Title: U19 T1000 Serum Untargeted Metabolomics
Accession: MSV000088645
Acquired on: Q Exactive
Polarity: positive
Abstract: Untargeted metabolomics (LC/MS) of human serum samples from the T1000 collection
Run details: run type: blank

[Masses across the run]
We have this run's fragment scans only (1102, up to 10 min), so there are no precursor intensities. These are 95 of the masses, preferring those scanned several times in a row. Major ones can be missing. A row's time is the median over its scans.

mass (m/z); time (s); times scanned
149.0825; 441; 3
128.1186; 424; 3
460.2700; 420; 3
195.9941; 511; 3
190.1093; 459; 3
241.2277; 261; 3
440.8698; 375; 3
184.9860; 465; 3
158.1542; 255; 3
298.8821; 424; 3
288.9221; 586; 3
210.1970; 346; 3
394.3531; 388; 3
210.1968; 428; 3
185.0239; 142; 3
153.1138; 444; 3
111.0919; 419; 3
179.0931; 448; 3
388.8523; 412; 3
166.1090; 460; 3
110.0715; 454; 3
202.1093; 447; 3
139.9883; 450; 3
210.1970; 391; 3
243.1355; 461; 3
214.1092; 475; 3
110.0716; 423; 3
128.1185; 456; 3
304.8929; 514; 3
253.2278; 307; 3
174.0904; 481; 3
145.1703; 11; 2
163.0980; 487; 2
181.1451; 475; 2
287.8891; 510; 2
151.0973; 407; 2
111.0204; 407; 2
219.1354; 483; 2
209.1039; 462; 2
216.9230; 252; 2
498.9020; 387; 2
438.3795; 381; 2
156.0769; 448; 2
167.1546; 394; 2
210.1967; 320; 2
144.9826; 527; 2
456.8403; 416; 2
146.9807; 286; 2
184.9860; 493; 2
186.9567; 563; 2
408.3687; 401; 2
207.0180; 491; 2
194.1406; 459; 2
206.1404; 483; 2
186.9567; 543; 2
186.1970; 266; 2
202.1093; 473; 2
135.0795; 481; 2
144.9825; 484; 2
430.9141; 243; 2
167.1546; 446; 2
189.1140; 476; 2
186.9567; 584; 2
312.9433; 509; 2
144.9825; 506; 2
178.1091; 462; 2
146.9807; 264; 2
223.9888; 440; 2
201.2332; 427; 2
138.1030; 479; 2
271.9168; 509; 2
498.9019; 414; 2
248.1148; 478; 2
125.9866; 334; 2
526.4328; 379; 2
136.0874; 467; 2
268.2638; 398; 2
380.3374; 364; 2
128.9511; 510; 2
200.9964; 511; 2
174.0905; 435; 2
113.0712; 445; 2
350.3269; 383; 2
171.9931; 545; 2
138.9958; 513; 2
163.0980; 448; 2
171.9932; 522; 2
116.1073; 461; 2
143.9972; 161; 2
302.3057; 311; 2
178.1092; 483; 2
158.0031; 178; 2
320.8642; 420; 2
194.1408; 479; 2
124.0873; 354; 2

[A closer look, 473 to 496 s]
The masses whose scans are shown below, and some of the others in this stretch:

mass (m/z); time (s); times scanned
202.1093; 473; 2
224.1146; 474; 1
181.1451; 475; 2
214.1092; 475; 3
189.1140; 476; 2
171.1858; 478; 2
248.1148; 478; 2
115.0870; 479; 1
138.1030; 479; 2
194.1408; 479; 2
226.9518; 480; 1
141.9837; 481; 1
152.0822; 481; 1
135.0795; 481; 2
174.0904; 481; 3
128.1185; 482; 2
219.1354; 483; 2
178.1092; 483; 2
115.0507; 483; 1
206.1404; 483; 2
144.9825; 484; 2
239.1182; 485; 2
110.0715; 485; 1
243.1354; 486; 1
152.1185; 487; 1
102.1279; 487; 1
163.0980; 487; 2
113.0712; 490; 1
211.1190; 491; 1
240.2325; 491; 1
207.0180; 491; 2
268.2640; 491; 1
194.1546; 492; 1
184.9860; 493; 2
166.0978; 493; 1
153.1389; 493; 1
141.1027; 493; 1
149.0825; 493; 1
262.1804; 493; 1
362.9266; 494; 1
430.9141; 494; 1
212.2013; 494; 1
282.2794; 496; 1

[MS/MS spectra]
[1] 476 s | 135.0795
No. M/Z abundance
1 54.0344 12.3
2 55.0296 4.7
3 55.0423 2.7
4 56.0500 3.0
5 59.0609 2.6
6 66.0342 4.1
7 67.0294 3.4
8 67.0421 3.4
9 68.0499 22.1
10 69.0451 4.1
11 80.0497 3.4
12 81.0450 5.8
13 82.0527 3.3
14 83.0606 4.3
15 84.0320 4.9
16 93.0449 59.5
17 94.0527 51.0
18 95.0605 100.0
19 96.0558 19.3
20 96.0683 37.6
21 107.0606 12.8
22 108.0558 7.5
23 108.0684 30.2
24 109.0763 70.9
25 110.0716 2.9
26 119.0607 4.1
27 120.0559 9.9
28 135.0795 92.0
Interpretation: Losses from the precursor: HCN to 108.0684. By mass alone: 120.0559 C6H6N3+, 108.0558 C5H6N3+, 107.0606 C6H7N2+, 96.0558 C4H6N3+, 95.0605 C5H7N2+, 93.0449 C5H5N2+, 81.0450 C4H5N2+, 68.0499 C4H6N+.

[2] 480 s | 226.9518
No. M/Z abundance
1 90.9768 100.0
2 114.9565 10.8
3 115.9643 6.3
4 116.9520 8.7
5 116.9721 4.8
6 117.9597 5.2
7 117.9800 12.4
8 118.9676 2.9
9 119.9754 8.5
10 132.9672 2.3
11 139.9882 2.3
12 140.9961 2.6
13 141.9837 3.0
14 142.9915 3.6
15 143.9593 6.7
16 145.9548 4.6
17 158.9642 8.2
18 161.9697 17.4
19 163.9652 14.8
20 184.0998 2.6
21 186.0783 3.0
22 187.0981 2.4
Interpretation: Likely salt cluster ion. Estimated probability 0.80.

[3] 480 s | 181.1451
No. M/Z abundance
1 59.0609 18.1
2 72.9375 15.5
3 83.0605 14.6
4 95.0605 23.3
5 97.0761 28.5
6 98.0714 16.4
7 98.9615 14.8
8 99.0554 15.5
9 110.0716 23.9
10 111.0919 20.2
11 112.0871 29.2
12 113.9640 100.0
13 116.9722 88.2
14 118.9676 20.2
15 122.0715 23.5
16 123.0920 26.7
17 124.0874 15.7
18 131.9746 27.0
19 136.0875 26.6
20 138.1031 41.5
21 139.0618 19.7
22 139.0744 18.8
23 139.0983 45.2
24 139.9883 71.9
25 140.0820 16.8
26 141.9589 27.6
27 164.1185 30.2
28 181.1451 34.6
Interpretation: The ion is C9H17N4+. A better scan would help confirm this.

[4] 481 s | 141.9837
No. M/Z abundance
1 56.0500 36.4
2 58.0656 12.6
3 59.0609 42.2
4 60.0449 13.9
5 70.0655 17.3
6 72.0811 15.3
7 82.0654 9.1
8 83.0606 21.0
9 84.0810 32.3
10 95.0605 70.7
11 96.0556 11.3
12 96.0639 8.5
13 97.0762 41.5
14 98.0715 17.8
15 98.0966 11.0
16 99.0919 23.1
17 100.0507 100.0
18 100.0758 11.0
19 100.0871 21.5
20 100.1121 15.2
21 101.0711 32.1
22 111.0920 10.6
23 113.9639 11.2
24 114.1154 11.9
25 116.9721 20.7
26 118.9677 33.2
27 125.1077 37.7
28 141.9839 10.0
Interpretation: Not annotated.

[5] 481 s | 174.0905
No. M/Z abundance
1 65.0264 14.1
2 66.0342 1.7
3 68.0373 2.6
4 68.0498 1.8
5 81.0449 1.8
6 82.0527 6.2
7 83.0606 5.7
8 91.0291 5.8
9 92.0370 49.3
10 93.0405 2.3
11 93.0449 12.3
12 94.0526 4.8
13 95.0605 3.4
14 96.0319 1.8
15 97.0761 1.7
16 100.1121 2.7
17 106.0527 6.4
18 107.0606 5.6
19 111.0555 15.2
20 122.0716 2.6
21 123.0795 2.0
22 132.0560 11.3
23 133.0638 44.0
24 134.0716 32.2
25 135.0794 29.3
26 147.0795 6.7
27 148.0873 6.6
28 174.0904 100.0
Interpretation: Losses from the precursor: HCN to 147.0795. By mass alone: 134.0716 C7H8N3+, 132.0560 C7H6N3+, 107.0606 C6H7N2+, 100.1121 C6H14N+.

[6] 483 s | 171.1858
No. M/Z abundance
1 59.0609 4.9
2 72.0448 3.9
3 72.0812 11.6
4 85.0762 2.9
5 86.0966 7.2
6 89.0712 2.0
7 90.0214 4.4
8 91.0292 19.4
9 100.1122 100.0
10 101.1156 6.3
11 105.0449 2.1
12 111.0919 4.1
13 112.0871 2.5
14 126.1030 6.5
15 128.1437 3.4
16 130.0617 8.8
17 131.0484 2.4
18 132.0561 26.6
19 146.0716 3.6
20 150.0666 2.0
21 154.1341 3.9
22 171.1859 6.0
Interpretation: C10H23N2+; most likely C10H22N2 as [M+H]+. No structure assigned. Estimated probability 0.79.
Peak formulas, by exact mass: 59.0609 C2H7N2+ | 72.0812 C4H10N+ (loss of C6H13N) | 86.0966 C5H12N+ (loss of C5H11N) | 100.1122 C6H14N+ (loss of C4H9N) | 171.1859 C10H23N2+ (precursor)

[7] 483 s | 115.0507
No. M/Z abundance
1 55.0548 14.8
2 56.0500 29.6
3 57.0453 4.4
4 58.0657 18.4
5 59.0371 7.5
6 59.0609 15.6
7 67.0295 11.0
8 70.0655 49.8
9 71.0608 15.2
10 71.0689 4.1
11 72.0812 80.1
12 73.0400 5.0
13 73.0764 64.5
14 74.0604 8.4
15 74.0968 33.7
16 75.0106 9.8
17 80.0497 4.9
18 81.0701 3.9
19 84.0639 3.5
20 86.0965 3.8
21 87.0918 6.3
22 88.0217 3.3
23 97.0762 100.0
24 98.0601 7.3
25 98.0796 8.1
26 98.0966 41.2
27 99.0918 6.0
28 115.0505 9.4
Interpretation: Best ion formula, uncertain: C4H7N2O2+. The call may need more than this one scan. Much of the strong signal is not assigned to this ion.

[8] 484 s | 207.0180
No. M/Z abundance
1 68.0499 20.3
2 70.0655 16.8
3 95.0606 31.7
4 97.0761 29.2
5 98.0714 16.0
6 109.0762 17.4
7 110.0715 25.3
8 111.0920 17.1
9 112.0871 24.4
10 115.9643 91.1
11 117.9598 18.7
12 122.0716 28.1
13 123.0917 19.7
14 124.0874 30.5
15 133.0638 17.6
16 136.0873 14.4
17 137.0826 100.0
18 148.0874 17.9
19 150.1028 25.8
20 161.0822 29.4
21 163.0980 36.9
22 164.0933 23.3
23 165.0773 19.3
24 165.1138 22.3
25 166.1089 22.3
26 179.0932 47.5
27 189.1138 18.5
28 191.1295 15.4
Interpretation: By mass alone: 95.0606 C5H7N2+, 70.0655 C4H8N+, 68.0499 C4H6N+.

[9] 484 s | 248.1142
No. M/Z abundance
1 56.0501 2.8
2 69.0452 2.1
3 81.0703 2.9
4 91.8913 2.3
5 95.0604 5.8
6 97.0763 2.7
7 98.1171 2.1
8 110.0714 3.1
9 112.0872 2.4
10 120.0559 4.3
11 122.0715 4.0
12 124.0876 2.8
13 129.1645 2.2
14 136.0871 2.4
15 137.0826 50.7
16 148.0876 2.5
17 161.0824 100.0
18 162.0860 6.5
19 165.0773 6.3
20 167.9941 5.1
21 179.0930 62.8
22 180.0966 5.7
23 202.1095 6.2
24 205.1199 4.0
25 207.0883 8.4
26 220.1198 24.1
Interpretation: Best ion formula, uncertain: C11H14N5O2+. Estimated probability 0.61.
Peak formulas, by exact mass: 95.0604 C5H7N2+ | 120.0559 C6H6N3+ | 137.0826 C6H9N4+ | 161.0824 C8H9N4+ (loss of C3H5NO2) | 165.0773 C7H9N4O+ (loss of C4H5NO) | 179.0930 C8H11N4O+ (loss of C3H3NO) | 202.1095 C10H12N5+ (loss of CH2O2) | 207.0883 C9H11N4O2+ (loss of C2H3N) | 220.1198 C10H14N5O+ (loss of CO)

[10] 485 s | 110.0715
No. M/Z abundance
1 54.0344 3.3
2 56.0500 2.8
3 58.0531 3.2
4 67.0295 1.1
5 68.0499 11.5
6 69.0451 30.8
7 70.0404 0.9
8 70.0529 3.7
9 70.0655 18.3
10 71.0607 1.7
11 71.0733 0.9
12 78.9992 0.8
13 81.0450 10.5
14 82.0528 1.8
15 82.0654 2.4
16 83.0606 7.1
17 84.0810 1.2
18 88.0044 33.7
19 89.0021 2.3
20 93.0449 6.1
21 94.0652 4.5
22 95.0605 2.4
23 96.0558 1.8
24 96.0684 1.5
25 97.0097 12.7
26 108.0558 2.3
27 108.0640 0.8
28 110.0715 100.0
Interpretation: The ion is C5H8N3+. Estimated probability 1.00.
Peak formulas, by exact mass: 54.0344 C3H4N+ (loss of C2H4N2) | 56.0500 C3H6N+ (loss of C2H2N2) | 68.0499 C4H6N+ (loss of CH2N2) | 69.0451 C3H5N2+ (loss of C2H3N) | 70.0655 C4H8N+ (loss of CN2) | 71.0607 C3H7N2+ (loss of C2HN) | 81.0450 C4H5N2+ (loss of CH3N) | 83.0606 C4H7N2+ (loss of HCN) | 93.0449 C5H5N2+ (loss of NH3) | 96.0558 C4H6N3+ (loss of CH2) | 110.0715 C5H8N3+ (precursor)

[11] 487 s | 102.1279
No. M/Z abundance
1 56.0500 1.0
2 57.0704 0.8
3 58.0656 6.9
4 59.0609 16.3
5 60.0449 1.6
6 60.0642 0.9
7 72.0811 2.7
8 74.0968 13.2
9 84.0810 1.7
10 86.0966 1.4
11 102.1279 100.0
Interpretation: The ion is C6H16N+. Estimated probability 1.00.
Peak formulas, by exact mass: 57.0704 C4H9+ (loss of C2H7N) | 58.0656 C3H8N+ (loss of C3H8) | 72.0811 C4H10N+ (loss of C2H6) | 74.0968 C4H12N+ (loss of C2H4) | 86.0966 C5H12N+ (loss of CH4) | 102.1279 C6H16N+ (precursor)

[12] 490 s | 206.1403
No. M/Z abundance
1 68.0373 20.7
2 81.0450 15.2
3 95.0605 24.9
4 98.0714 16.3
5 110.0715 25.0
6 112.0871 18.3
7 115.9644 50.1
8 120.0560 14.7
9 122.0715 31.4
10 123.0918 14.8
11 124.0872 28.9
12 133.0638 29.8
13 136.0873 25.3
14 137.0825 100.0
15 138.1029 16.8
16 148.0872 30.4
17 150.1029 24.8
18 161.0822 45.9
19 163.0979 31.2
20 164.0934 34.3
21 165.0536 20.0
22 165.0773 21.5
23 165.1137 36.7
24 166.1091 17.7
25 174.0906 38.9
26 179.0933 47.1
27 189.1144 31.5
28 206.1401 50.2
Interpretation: Best ion formula, uncertain: C10H16N5+. Estimated probability 0.68.
Peak formulas, by exact mass: 81.0450 C4H5N2+ | 95.0605 C5H7N2+ | 98.0714 C4H8N3+ | 110.0715 C5H8N3+ (loss of C5H8N2) | 112.0871 C5H10N3+ (loss of C5H6N2) | 120.0560 C6H6N3+ (loss of C4H10N2) | 122.0715 C6H8N3+ (loss of C4H8N2) | 123.0918 C7H11N2+ (loss of C3H5N3) | 124.0872 C6H10N3+ (loss of C4H6N2) | 133.0638 C7H7N3+• | 136.0873 C7H10N3+ (loss of C3H6N2) | 137.0825 C6H9N4+ (loss of C4H7N) | 138.1029 C7H12N3+ (loss of C3H4N2) | 148.0872 C8H10N3+ (loss of C2H6N2) | 150.1029 C8H12N3+ (loss of C2H4N2) | 161.0822 C8H9N4+ (loss of C2H7N) | 163.0979 C8H11N4+ (loss of C2H5N) | 164.0934 C7H10N5+ (loss of C3H6) | 165.1137 C8H13N4+ (loss of C2H3N) | 166.1091 C7H12N5+ (loss of C3H4) | 174.0906 C9H10N4+• | 189.1144 C10H13N4+ (loss of NH3) | 206.1401 C10H16N5+ (precursor)

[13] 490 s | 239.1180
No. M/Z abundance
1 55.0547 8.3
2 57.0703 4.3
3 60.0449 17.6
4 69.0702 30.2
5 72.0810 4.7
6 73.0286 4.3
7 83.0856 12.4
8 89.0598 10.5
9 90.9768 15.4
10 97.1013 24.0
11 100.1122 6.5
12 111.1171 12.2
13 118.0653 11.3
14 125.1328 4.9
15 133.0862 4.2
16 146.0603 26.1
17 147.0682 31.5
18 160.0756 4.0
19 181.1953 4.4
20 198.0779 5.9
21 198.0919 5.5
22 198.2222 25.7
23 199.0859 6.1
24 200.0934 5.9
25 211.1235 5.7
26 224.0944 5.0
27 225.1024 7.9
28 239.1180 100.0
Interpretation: Best ion formula, uncertain: C15H15N2O+. A better scan would help confirm this. Estimated probability 0.77.
Peak formulas, by exact mass: 55.0547 C4H7+ | 57.0703 C4H9+ | 60.0449 C2H6NO+ | 69.0702 C5H9+ | 118.0653 C8H8N+ | 146.0603 C9H8NO+ (loss of C6H7N) | 147.0682 C9H9NO+• | 160.0756 C10H10NO+ (loss of C5H5N) | 198.0919 C13H12NO+ (loss of C2H3N) | 211.1235 C14H15N2+ (loss of CO) | 224.0944 C14H12N2O+• | 225.1024 C14H13N2O+ (loss of CH2) | 239.1180 C15H15N2O+ (precursor)

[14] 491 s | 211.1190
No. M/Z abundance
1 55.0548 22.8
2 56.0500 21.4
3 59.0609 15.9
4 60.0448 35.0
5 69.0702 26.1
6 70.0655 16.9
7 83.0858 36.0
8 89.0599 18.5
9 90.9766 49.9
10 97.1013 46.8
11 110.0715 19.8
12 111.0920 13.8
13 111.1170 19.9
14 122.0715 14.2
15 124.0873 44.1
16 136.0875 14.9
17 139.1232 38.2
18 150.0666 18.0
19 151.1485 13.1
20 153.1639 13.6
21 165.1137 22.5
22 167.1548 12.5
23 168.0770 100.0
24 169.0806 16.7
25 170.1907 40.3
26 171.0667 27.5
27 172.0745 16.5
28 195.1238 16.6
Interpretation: Best ion formula, uncertain: C9H15N4O2+. This ion alone may not settle the call. Estimated probability 0.87.
Peak formulas, by exact mass: 55.0548 C4H7+ | 56.0500 C3H6N+ | 59.0609 C2H7N2+ | 60.0448 C2H6NO+ | 69.0702 C5H9+ | 70.0655 C4H8N+ | 83.0858 C6H11+ | 97.1013 C7H13+ | 110.0715 C5H8N3+ | 111.0920 C6H11N2+ | 122.0715 C6H8N3+ (loss of C3H7NO2) | 124.0873 C6H10N3+ (loss of C3H5NO2) | 136.0875 C7H10N3+ (loss of C2H5NO2) | 139.1232 C8H15N2+ (loss of CN2O2) | 150.0666 C7H8N3O+ (loss of C2H7NO) | 165.1137 C8H13N4+ (loss of CH2O2) | 168.0770 C7H10N3O2+ (loss of C2H5N)

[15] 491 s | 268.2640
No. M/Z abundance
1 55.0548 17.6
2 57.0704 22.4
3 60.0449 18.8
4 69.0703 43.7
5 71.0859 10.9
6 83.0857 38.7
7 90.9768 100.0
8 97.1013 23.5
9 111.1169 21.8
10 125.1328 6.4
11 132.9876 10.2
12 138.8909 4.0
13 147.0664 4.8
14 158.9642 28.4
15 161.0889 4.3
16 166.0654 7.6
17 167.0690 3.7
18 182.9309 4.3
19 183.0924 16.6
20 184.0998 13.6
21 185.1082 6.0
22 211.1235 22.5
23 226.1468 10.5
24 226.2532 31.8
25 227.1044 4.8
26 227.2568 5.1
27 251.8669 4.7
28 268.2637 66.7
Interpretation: Best ion formula, uncertain: C17H34NO+. Estimated probability 0.80.
Candidates for C17H33NO [M+H]+, with the chance of each: 0.20 N-[(E)-pentadec-2-enyl]acetamide, CCCCCCCCCCCCC=CCNC(C)=O | 0.80 none of these
Peak formulas, by exact mass: 55.0548 C4H7+ | 57.0704 C4H9+ | 60.0449 C2H6NO+ | 69.0703 C5H9+ | 71.0859 C5H11+ | 83.0857 C6H11+ | 97.1013 C7H13+ | 111.1169 C8H15+ | 125.1328 C9H17+ | 226.2532 C15H32N+ (loss of C2H2O) | 268.2637 C17H34NO+ (precursor)

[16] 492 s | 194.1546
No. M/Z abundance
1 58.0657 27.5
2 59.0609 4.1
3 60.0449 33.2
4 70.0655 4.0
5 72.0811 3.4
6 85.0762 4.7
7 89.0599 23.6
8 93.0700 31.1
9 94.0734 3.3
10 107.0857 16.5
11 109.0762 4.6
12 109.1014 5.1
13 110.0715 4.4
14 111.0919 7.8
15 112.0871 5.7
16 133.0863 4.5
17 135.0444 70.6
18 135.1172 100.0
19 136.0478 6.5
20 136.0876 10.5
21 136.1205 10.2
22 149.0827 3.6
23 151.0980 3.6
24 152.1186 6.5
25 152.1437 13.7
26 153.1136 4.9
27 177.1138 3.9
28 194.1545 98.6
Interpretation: C12H20NO+; most likely C12H19NO as [M+H]+. No structure assigned. Estimated probability 0.83.
Candidates for C12H19NO [M+H]+, with the chance of each: 0.06 N-(1-adamantyl)acetamide, CC(=O)NC12CC3CC(CC(C3)C1)C2 | 0.04 N-(4,7,7-trimethyl-3-bicyclo[4.1.0]hept-4-enyl)acetamide, CC(=O)NC1CC2C(C=C1C)C2(C)C | 0.90 none of these
Peak formulas, by exact mass: 58.0657 C3H8N+ | 60.0449 C2H6NO+ | 70.0655 C4H8N+ | 93.0700 C7H9+ | 107.0857 C8H11+ (loss of C4H9NO) | 109.1014 C8H13+ (loss of C4H7NO) | 135.1172 C10H15+ (loss of C2H5NO) | 136.0876 C9H12O+• | 152.1437 C10H18N+ (loss of C2H2O) | 194.1545 C12H20NO+ (precursor)

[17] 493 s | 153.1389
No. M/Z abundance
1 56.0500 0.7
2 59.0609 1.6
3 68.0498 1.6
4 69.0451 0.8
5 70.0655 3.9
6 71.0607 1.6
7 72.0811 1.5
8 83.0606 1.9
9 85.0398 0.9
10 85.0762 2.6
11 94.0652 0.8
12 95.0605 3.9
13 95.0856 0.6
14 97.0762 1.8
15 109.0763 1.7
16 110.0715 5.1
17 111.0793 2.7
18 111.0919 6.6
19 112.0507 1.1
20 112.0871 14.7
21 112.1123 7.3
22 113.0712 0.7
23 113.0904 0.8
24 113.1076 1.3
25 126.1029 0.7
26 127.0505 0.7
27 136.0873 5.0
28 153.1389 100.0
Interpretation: The ion is C9H17N2+. Estimated probability 0.96.
Peak formulas, by exact mass: 56.0500 C3H6N+ (loss of C6H11N) | 59.0609 C2H7N2+ (loss of C7H10) | 68.0498 C4H6N+ (loss of C5H11N) | 69.0451 C3H5N2+ (loss of C6H12) | 70.0655 C4H8N+ (loss of C5H9N) | 71.0607 C3H7N2+ (loss of C6H10) | 72.0811 C4H10N+ (loss of C5H7N) | 83.0606 C4H7N2+ (loss of C5H10) | 85.0762 C4H9N2+ (loss of C5H8) | 94.0652 C6H8N+ (loss of C3H9N) | 95.0605 C5H7N2+ (loss of C4H10) | 95.0856 C7H11+ (loss of C2H6N2) | 97.0762 C5H9N2+ (loss of C4H8) | 109.0763 C6H9N2+ (loss of C3H8) | 111.0919 C6H11N2+ (loss of C3H6) | 112.1123 C7H14N+ (loss of C2H3N) | 113.1076 C6H13N2+ (loss of C3H4) | 153.1389 C9H17N2+ (precursor)

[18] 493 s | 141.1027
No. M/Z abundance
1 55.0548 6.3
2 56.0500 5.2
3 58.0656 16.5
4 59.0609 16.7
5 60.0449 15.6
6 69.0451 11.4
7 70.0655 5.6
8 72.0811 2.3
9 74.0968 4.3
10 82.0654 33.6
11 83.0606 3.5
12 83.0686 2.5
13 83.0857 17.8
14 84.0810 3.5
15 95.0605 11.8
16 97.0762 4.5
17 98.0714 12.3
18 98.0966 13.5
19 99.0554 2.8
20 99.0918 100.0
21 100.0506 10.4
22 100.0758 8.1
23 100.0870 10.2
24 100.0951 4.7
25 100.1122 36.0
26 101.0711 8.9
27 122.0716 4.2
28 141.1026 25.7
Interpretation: C7H13N2O+; most likely C7H12N2O as [M+H]+. No structure assigned. Estimated probability 0.85.
Peak formulas, by exact mass: 55.0548 C4H7+ (loss of C3H6N2O) | 56.0500 C3H6N+ (loss of C4H7NO) | 58.0656 C3H8N+ (loss of C4H5NO) | 59.0609 C2H7N2+ (loss of C5H6O) | 60.0449 C2H6NO+ (loss of C5H7N) | 69.0451 C3H5N2+ (loss of C4H8O) | 70.0655 C4H8N+ (loss of C3H5NO) | 74.0968 C4H12N+ (loss of C3HNO) | 82.0654 C5H8N+ (loss of C2H5NO) | 83.0857 C6H11+ (loss of CH2N2O) | 95.0605 C5H7N2+ (loss of C2H6O) | 97.0762 C5H9N2+ (loss of C2H4O) | 98.0966 C6H12N+ (loss of HNCO) | 99.0918 C5H11N2+ (loss of C2H2O) | 100.0758 C5H10NO+ (loss of C2H3N) | 101.0711 C4H9N2O+ (loss of C3H4) | 141.1026 C7H13N2O+ (precursor)

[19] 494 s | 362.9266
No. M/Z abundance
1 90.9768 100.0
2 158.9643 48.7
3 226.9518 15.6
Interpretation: Likely salt cluster ion. Estimated probability 0.94.

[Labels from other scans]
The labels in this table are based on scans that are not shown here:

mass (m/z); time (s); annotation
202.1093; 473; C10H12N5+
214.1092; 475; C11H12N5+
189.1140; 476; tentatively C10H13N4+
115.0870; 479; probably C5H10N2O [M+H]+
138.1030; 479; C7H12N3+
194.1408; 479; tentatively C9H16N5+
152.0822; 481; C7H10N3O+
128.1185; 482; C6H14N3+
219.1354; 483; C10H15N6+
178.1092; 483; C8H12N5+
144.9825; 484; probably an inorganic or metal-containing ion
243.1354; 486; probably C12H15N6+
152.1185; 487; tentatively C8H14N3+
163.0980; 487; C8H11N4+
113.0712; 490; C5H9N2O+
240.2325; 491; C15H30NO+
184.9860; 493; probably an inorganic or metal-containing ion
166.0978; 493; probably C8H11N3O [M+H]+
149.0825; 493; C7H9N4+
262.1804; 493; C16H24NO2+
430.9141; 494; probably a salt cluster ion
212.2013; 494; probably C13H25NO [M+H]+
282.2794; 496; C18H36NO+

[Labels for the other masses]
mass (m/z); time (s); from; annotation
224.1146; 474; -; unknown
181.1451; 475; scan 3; probably C9H17N4+
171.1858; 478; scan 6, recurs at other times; probably C10H22N2 [M+H]+ (perhaps background, or a peak's tail)
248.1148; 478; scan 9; tentatively C11H14N5O2+
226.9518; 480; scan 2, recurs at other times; probably a salt cluster ion (perhaps background, or a peak's tail)
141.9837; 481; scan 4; unknown
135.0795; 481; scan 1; unknown
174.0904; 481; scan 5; unknown
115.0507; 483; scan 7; tentatively C4H7N2O2+ (the spectrum may be mixed)
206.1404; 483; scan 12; tentatively C10H16N5+
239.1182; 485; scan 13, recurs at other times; tentatively C15H15N2O+ (perhaps background, or a peak's tail)
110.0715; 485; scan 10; C5H8N3+
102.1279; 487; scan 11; C6H16N+
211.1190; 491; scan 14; tentatively C9H15N4O2+
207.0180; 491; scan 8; unknown
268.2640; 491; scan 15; tentatively C17H34NO+
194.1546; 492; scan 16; probably C12H19NO [M+H]+
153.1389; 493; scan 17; C9H17N2+
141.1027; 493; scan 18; probably C7H12N2O [M+H]+
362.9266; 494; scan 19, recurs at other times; probably a salt cluster ion (perhaps background, or a peak's tail)